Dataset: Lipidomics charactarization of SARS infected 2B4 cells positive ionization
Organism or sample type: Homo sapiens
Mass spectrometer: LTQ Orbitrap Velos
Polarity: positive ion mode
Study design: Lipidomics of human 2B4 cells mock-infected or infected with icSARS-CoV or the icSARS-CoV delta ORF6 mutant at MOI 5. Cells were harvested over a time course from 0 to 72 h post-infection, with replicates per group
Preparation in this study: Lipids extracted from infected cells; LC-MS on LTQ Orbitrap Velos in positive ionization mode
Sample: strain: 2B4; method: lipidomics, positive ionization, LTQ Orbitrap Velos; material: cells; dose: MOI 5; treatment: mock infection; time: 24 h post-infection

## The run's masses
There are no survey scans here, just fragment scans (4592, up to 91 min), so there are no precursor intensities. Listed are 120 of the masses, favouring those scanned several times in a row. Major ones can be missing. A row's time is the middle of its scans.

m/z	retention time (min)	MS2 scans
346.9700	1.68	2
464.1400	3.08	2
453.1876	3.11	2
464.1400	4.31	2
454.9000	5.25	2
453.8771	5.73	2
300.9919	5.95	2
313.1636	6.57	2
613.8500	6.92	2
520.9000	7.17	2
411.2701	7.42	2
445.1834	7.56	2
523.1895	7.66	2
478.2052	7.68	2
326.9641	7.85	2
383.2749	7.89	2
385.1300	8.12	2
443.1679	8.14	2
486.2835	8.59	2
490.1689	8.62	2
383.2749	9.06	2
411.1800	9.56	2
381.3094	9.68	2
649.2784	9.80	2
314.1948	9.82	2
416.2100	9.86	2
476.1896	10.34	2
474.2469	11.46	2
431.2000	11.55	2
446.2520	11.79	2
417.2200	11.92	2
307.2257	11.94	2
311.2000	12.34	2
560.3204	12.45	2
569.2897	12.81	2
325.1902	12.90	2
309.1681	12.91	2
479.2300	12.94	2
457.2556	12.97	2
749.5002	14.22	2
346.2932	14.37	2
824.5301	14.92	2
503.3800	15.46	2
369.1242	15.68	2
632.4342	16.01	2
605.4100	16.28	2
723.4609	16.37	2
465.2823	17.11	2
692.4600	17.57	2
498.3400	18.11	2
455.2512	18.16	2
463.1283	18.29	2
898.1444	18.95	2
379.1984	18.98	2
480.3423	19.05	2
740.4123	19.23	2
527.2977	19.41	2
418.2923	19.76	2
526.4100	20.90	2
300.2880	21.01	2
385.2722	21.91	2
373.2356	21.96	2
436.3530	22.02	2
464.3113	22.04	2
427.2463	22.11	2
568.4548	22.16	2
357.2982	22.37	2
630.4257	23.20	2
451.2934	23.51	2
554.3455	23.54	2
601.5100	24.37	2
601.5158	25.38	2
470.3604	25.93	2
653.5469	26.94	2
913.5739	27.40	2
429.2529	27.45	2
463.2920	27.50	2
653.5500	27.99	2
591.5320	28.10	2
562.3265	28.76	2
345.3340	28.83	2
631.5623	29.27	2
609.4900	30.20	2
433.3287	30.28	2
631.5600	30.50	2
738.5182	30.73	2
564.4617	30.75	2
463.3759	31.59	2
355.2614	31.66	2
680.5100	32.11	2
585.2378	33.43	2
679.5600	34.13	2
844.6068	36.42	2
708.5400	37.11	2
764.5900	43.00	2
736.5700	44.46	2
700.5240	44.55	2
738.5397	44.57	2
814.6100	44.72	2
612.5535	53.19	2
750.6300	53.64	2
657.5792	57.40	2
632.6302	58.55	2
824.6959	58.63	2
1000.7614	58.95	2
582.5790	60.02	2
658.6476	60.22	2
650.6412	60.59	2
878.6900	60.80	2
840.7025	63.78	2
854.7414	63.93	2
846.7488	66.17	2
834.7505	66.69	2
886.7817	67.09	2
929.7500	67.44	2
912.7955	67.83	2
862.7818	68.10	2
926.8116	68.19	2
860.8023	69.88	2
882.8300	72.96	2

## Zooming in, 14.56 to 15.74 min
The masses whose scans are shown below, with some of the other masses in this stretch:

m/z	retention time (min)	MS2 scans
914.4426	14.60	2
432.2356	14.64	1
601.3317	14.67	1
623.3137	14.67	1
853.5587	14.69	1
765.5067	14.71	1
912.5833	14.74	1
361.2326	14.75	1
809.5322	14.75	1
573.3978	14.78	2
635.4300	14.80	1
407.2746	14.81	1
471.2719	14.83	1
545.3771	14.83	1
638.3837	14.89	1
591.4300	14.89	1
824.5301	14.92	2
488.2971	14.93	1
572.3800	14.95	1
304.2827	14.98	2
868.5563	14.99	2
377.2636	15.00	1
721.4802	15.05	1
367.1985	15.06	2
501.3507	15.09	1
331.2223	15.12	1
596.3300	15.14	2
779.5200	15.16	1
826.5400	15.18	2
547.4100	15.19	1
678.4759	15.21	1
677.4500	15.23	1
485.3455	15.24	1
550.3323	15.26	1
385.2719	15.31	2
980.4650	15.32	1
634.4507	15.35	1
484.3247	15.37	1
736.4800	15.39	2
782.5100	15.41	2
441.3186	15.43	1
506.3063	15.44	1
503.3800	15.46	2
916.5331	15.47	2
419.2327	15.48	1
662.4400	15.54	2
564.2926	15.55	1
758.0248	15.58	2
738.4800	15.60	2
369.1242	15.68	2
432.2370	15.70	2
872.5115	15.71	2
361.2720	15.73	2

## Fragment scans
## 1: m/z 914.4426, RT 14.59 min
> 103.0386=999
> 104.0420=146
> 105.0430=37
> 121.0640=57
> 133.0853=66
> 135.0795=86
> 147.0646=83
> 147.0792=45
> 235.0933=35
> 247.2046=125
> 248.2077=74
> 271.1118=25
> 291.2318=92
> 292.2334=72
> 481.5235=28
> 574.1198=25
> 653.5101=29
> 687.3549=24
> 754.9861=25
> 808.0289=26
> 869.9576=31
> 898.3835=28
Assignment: Fragments with one fitting formula: 133.0853 C6H13O3+, 103.0386 C4H7O3+.

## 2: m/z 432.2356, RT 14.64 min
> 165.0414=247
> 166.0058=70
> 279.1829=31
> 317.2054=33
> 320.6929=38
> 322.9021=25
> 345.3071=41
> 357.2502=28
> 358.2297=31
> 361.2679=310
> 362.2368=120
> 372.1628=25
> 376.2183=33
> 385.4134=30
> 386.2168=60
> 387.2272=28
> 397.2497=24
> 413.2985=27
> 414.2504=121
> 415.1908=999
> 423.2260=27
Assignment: Best ion formula, uncertain: C24H34NO6+. A better scan would help confirm this. Much of the strong signal is not assigned to this ion.

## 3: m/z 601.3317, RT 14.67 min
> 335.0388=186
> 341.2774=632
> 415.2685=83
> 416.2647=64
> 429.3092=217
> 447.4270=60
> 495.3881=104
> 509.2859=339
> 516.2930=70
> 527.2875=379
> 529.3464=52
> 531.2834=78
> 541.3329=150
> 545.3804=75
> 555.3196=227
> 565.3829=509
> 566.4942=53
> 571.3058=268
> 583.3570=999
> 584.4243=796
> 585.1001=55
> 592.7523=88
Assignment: Composition C27H54O12P+; not identified further. A better scan would help confirm this. Much of the strong signal is not assigned to this ion.

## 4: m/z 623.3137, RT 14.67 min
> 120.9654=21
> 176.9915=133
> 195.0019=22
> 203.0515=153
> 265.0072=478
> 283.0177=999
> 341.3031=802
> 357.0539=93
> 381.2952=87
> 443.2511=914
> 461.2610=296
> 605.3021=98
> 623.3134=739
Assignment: Likely the lipid LPI 18:0 (C27H53O12P, [M+Na]+).
Assigned peaks:
- 176.9915: C3H7NaO5P+
- 203.0515: C6H12NaO6+
- 265.0072: C6H11NaO8P+
- 283.0177: C6H13NaO9P+
- 341.3031: C21H41O3+
- 357.0539: C9H19NaO11P+
- 381.2952: C21H42NaO4+
- 443.2511: C21H41NaO6P+ loss of C6H12O6
- 461.2610: C21H43NaO7P+ loss of C6H10O5
- 605.3021: C27H51NaO11P+ loss of H2O
- 623.3134: C27H53NaO12P+ precursor

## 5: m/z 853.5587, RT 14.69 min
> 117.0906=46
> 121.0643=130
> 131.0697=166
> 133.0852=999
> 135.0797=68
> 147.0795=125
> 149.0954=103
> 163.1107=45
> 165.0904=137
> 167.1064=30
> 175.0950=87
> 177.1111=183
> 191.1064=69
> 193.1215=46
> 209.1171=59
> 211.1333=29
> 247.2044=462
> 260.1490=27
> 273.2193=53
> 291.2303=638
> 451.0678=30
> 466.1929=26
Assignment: Fragments with one fitting formula: 149.0954 C10H13O+, 131.0697 C6H11O3+, 121.0643 C8H9O+.

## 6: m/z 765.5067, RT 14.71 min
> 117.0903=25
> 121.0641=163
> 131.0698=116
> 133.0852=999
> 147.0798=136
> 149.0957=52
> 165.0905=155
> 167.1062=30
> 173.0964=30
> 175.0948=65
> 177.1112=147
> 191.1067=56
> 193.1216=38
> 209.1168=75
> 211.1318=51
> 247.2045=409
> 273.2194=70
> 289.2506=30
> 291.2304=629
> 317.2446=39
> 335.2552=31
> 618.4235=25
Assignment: Best ion formula, uncertain: C38H73N2O13+.
Assigned peaks:
- 121.0641: C8H9O+
- 131.0698: C6H11O3+
- 133.0852: C6H13O3+
- 147.0798: C10H11O+
- 149.0957: C10H13O+
- 165.0905: C10H13O2+
- 177.1112: C8H17O4+
- 191.1067: C12H15O2+
- 209.1168: C12H17O3+
- 211.1318: C12H19O3+
- 247.2045: C17H27O+
- 273.2194: C19H29O+
- 291.2304: C19H31O2+

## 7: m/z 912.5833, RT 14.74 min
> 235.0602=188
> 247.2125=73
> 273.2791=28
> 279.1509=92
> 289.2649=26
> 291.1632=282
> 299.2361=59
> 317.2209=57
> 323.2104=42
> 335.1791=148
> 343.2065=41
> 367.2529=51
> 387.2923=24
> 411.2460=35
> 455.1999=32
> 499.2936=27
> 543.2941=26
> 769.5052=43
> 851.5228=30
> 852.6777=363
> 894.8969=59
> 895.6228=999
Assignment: Best ion formula, uncertain: C45H86NO17+. A better scan would help confirm this. Much of the strong signal is not assigned to this ion.

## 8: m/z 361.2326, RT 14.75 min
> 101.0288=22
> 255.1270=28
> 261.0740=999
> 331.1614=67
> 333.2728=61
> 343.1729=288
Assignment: Composition C20H34NaO4+; not identified further. Another ion of the same compound would help confirm this. Much of the strong signal is not assigned to this ion.

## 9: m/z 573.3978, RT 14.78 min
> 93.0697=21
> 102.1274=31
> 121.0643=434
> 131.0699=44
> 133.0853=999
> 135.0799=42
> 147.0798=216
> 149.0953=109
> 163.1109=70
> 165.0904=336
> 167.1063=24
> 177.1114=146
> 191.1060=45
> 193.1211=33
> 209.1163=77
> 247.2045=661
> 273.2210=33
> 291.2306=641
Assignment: [M+H]+ of C31H56O9; best candidate, uncertain: CCCCCCCCCc1ccc(OCCOCCOCCOCCOCCOCCOCCOCCO)cc1. Class: Phenol ethers.
Possible structures for C31H56O9 [M+H]+ (probability):
- CCCCCCCCCc1ccc(OCCOCCOCCOCCOCCOCCOCCOCCO)cc1 54%
- CCCCCCC(C)(C)c1ccc(OCCOCCOCCOCCOCCOCCOCCOCCO)cc1 3%
- CCC(C)CCC(CC)c1ccc(OCCOCCOCCOCCOCCOCCOCCOCCO)cc1 3%
- not listed 40%
Assigned peaks:
- 121.0643: C8H9O+
- 131.0699: C6H11O3+
- 135.0799: C9H11O+
- 147.0798: C10H11O+
- 149.0953: C10H13O+
- 163.1109: C11H15O+
- 165.0904: C10H13O2+
- 191.1060: C12H15O2+
- 209.1163: C12H17O3+
- 247.2045: C17H27O+
- 291.2306: C19H31O2+

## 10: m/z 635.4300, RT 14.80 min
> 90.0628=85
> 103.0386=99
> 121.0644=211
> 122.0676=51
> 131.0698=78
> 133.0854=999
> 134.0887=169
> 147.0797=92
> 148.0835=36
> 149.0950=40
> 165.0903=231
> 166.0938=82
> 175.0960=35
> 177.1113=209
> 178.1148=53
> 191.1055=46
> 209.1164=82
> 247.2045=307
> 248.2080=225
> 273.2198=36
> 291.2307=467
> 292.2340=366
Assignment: Fragments with one fitting formula: 133.0854 C6H13O3+, 131.0698 C6H11O3+, 121.0644 C8H9O+, 103.0386 C4H7O3+. Commonly read as 133.0854 (polyethylene glycol unit), though other structures fit.

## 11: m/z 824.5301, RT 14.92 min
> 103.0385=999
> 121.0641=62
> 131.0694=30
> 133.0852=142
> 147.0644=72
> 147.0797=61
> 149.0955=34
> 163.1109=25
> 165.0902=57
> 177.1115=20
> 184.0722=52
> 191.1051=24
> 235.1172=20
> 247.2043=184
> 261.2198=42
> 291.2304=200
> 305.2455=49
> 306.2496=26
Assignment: [M+NH4]+ of C41H74O15; best candidate, uncertain: CCCCCCCCCc1ccc(OCCOCCOCCOCCOCCOCCOCCOCCOCCOCCOCCOCCOCC(=O)O)cc1.
Possible structures for C41H74O15 [M+NH4]+ (probability):
- CCCCCCCCCc1ccc(OCCOCCOCCOCCOCCOCCOCCOCCOCCOCCOCCOCCOCC(=O)O)cc1 67%
- CCC(C)CCC(CC)c1ccc(OCCOCCOCCOCCOCCOCCOCCOCCOCCOCCOCCOCCOCC(=O)O)cc1 7%
- not listed 26%
Assigned peaks:
- 103.0385: C4H7O3+
- 121.0641: C8H9O+
- 133.0852: C6H13O3+
- 147.0644: C6H11O4+
- 147.0797: C10H11O+
- 165.0902: C10H13O2+
- 247.2043: C17H27O+
- 261.2198: C18H29O+
- 291.2304: C19H31O2+
- 305.2455: C20H33O2+

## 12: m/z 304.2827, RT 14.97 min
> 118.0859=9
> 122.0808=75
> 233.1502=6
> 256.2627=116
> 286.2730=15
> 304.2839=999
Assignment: Tentatively N,N-bis(2-hydroxyethyl)tridecan-1-amine oxide, CCCCCCCCCCCCC[N+]([O-])(CCO)CCO or a related isomer (C17H37NO3, [M+H]+). Class: Organonitrogen compounds.
Possible structures for C17H37NO3 [M+H]+ (probability):
- N,N-bis(2-hydroxyethyl)tridecan-1-amine oxide, CCCCCCCCCCCCC[N+]([O-])(CCO)CCO 39%
- not listed 61%
Assigned peaks:
- 118.0859: C5H12NO2+ loss of C12H26O
- 122.0808: C4H12NO3+ loss of C13H26
- 256.2627: C16H34NO+ loss of CH4O2
- 286.2730: C17H36NO2+ loss of H2O
- 304.2839: C17H38NO3+ precursor

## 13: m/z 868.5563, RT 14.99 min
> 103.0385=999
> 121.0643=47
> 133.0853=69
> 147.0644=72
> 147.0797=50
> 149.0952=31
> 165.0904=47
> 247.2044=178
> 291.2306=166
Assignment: Likely CCCCCCCCCc1ccc(OCCOCCOCCOCCOCCOCCOCCOCCOCCOCCOCCOCCOCCOCC(=O)O)cc1 (C43H78O16, [M+NH4]+).
Possible structures for C43H78O16 [M+NH4]+ (probability):
- CCCCCCCCCc1ccc(OCCOCCOCCOCCOCCOCCOCCOCCOCCOCCOCCOCCOCCOCC(=O)O)cc1 75%
- CCC(C)CCC(CC)c1ccc(OCCOCCOCCOCCOCCOCCOCCOCCOCCOCCOCCOCCOCCOCC(=O)O)cc1 5%
- not listed 20%
Assigned peaks:
- 103.0385: C4H7O3+ (*CCOCC(=O)O)
- 121.0643: C8H9O+
- 133.0853: C6H13O3+
- 147.0644: C6H11O4+ (*CCOCCOCC(=O)O)
- 147.0797: C10H11O+
- 165.0904: C10H13O2+
- 247.2044: C17H27O+ (*CCOc1ccc(CCCCCCCCC)cc1)
- 291.2306: C19H31O2+ (*CCOCCOc1ccc(CCCCCCCCC)cc1)

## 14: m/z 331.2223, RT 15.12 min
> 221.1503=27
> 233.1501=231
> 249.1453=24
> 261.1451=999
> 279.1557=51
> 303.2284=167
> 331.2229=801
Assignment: Neutral losses: CO to 303.2284. Candidate ion formulas, none certain: C19H32NaO3+, score 0.38.

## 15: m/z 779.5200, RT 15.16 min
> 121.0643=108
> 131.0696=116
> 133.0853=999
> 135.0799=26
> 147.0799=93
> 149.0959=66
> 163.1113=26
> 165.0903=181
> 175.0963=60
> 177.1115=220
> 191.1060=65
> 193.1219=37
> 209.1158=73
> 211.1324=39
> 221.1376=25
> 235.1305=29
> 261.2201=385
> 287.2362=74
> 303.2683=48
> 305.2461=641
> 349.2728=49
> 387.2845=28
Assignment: Fragments with one fitting formula: 149.0959 C10H13O+, 133.0853 C6H13O3+, 131.0696 C6H11O3+, 121.0643 C8H9O+. Commonly read as 133.0853 (polyethylene glycol unit), though other structures fit.

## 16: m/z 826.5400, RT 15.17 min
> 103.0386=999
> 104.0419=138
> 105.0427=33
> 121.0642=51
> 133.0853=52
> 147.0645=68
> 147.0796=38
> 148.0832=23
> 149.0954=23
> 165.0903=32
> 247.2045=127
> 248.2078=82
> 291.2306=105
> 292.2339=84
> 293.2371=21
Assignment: Best ion formula, uncertain: C41H78NO15+. What was isolated is the M+2 isotope of that ion.

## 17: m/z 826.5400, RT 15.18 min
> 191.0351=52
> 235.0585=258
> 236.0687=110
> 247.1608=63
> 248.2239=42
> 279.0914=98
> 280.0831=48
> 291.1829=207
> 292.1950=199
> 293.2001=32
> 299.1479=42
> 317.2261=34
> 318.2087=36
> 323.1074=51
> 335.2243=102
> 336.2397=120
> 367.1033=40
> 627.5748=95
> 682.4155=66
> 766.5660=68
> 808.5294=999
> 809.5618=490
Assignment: Best ion formula, uncertain: C41H78NO15+. What was isolated is the M+2 isotope of that ion.

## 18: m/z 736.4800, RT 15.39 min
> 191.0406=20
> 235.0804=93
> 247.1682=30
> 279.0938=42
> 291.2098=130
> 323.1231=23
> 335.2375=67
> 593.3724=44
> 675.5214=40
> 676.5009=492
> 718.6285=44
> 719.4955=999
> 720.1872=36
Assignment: Composition C37H70NO13+; not identified further. A better scan would help confirm this. Much of the strong signal is not assigned to this ion.

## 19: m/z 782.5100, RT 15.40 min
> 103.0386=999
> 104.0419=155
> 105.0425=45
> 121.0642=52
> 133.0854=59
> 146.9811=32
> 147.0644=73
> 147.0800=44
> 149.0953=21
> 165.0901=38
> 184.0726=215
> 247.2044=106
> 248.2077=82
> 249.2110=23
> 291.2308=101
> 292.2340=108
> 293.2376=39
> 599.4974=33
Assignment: Fragments with one fitting formula: 133.0854 C6H13O3+, 121.0642 C8H9O+, 103.0386 C4H7O3+.

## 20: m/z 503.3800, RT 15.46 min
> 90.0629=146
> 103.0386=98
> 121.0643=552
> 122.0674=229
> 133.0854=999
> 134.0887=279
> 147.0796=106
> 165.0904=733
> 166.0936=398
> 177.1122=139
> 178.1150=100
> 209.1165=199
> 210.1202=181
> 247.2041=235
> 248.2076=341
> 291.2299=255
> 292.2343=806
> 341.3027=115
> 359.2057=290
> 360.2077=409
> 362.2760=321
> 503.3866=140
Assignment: Best ion formula, uncertain: C30H51N2O4+. A better scan would help confirm this.
Assigned peaks:
- 103.0386: C4H7O3+
- 121.0643: C8H9O+
- 147.0796: C10H11O+
- 165.0904: C10H13O2+
- 209.1165: C12H17O3+
- 247.2041: C17H27O+
- 291.2299: C19H31O2+
- 341.3027: C21H41O3+ loss of C9H10N2O
- 503.3866: C30H51N2O4+ precursor

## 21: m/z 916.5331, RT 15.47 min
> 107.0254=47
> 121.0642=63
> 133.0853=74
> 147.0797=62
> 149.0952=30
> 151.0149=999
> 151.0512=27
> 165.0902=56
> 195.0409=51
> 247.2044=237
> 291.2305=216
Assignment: Fragments with one fitting formula: 133.0853 C6H13O3+, 121.0642 C8H9O+.

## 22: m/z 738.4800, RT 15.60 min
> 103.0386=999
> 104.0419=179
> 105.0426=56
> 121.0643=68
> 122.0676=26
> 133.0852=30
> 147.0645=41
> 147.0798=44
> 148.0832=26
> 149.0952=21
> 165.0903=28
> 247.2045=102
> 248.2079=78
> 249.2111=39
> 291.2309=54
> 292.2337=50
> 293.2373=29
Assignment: Fragments with one fitting formula: 121.0643 C8H9O+, 103.0386 C4H7O3+.

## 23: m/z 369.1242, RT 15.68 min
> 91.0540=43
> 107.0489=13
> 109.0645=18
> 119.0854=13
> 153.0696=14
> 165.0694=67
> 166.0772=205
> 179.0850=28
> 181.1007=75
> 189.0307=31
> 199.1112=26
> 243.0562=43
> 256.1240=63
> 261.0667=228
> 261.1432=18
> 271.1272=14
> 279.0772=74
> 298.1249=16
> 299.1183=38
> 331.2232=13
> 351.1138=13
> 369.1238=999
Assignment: Ion C21H22O4P+, likely [M+H]+ of C21H21O4P; structure open. Class: Organic phosphoric acids and derivatives.
Possible structures for C21H21O4P [M+H]+ (probability):
- Tri-o-tolyl phosphate, Cc1ccccc1OP(=O)(Oc1ccccc1C)Oc1ccccc1C 21%
- Tris(4-methylphenyl) phosphate, Cc1ccc(OP(=O)(Oc2ccc(C)cc2)Oc2ccc(C)cc2)cc1 15%
- Tri-m-Tolyl Phosphate, Cc1cccc(OP(=O)(Oc2cccc(C)c2)Oc2cccc(C)c2)c1 11%
- Cc1ccc(OP(=O)(Oc2cccc(C)c2)Oc2cccc(C)c2)cc1 3%
- not listed 50%
Assigned peaks:
- 91.0540: C7H7+
- 107.0489: C7H7O+
- 109.0645: C7H9O+
- 119.0854: C9H11+
- 153.0696: C12H9+
- 165.0694: C13H9+
- 166.0772: C13H10+•
- 179.0850: C14H11+ loss of C7H11O4P
- 181.1007: C14H13+ loss of C7H9O4P
- 189.0307: C7H10O4P+ loss of C14H12
- 199.1112: C14H15O+ loss of C7H7O3P
- 256.1240: C20H16+•
- 261.0667: C14H14O3P+ loss of C7H8O
- 279.0772: C14H16O4P+ loss of C7H6
- 351.1138: C21H20O3P+ loss of H2O
- 369.1238: C21H22O4P+ precursor

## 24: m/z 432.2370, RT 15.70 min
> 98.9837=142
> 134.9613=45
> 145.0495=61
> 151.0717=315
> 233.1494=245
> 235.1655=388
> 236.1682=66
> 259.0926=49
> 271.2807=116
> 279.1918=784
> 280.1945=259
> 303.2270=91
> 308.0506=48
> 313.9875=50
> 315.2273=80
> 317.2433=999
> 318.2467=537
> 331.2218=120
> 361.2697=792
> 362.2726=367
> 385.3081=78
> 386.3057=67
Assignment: Best ion formula, uncertain: C24H34NO6+. A better scan would help confirm this. Much of the strong signal is not assigned to this ion.

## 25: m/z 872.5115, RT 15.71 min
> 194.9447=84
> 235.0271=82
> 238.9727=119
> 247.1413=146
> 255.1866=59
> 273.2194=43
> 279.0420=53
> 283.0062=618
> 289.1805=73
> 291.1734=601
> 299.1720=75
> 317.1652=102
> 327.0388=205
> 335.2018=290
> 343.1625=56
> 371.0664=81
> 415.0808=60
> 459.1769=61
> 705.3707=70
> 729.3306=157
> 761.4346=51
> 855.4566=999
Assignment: Best ion formula, uncertain: C48H74NO13+. A better scan would help confirm this.

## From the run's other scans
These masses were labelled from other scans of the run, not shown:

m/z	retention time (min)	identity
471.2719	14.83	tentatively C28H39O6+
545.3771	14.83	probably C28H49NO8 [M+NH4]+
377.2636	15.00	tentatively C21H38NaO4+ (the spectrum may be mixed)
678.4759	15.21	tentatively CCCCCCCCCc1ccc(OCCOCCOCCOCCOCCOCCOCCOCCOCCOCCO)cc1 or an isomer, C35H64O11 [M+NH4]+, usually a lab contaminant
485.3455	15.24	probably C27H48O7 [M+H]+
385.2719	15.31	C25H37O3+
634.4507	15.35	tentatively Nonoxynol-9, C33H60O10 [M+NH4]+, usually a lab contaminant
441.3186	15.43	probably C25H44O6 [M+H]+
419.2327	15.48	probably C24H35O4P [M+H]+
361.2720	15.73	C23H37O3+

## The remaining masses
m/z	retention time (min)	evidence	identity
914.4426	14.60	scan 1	no label
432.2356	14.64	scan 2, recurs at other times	tentatively C24H34NO6+ (the spectrum may be mixed) (perhaps background, or a peak's tail)
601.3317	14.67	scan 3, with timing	probably [M+H]+ of the molecule that gives 623.3137 (likely LPI 18:0)
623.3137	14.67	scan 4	likely LPI 18:0, C27H53O12P [M+Na]+
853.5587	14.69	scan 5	no label
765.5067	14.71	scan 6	tentatively C38H73N2O13+
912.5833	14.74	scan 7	tentatively C45H86NO17+ (the spectrum may be mixed)
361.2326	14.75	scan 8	probably C20H34NaO4+ (the spectrum may be mixed)
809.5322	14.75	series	likely an ethoxylated polymer, one of a series 44.026 Da apart in neutral mass
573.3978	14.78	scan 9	tentatively CCCCCCCCCc1ccc(OCCOCCOCCOCCOCCOCCOCCOCCO)cc1, C31H56O9 [M+H]+, usually a lab contaminant
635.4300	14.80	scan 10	no label
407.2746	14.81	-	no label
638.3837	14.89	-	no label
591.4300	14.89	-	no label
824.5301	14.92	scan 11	tentatively CCCCCCCCCc1ccc(OCCOCCOCCOCCOCCOCCOCCOCCOCCOCCOCCOCCOCC(=O)O)cc1, C41H74O15 [M+NH4]+, usually a lab contaminant
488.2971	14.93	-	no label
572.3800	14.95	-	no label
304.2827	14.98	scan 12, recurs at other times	tentatively N,N-bis(2-hydroxyethyl)tridecan-1-amine oxide or an isomer, C17H37NO3 [M+H]+, usually a lab contaminant (perhaps background, or a peak's tail)
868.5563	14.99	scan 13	likely CCCCCCCCCc1ccc(OCCOCCOCCOCCOCCOCCOCCOCCOCCOCCOCCOCCOCCOCC(=O)O)cc1, C43H78O16 [M+NH4]+, usually a lab contaminant
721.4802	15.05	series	likely an ethoxylated polymer, one of a series 44.026 Da apart in neutral mass
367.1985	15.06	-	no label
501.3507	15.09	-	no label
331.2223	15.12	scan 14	no label
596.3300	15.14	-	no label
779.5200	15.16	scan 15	no label
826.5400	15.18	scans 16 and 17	perhaps an isotope peak of C41H78NO15+
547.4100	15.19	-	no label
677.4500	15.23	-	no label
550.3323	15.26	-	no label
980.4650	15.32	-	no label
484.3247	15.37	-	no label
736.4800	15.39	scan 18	probably C37H70NO13+ (the spectrum may be mixed)
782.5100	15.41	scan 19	no label
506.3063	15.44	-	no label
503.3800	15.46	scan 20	tentatively C30H51N2O4+
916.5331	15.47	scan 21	no label
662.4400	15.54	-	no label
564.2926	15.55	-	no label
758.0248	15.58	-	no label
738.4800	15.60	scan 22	no label
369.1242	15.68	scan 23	probably C21H21O4P [M+H]+
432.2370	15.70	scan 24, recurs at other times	tentatively C24H34NO6+ (the spectrum may be mixed) (perhaps background, or a peak's tail)
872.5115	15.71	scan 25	tentatively C48H74NO13+

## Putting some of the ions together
- At 14.67 min, 2 masses probably come from one molecule, likely LPI 18:0 (C27H53O12P): 623.3137 [M+Na]+ and 601.3317 [M+H]+.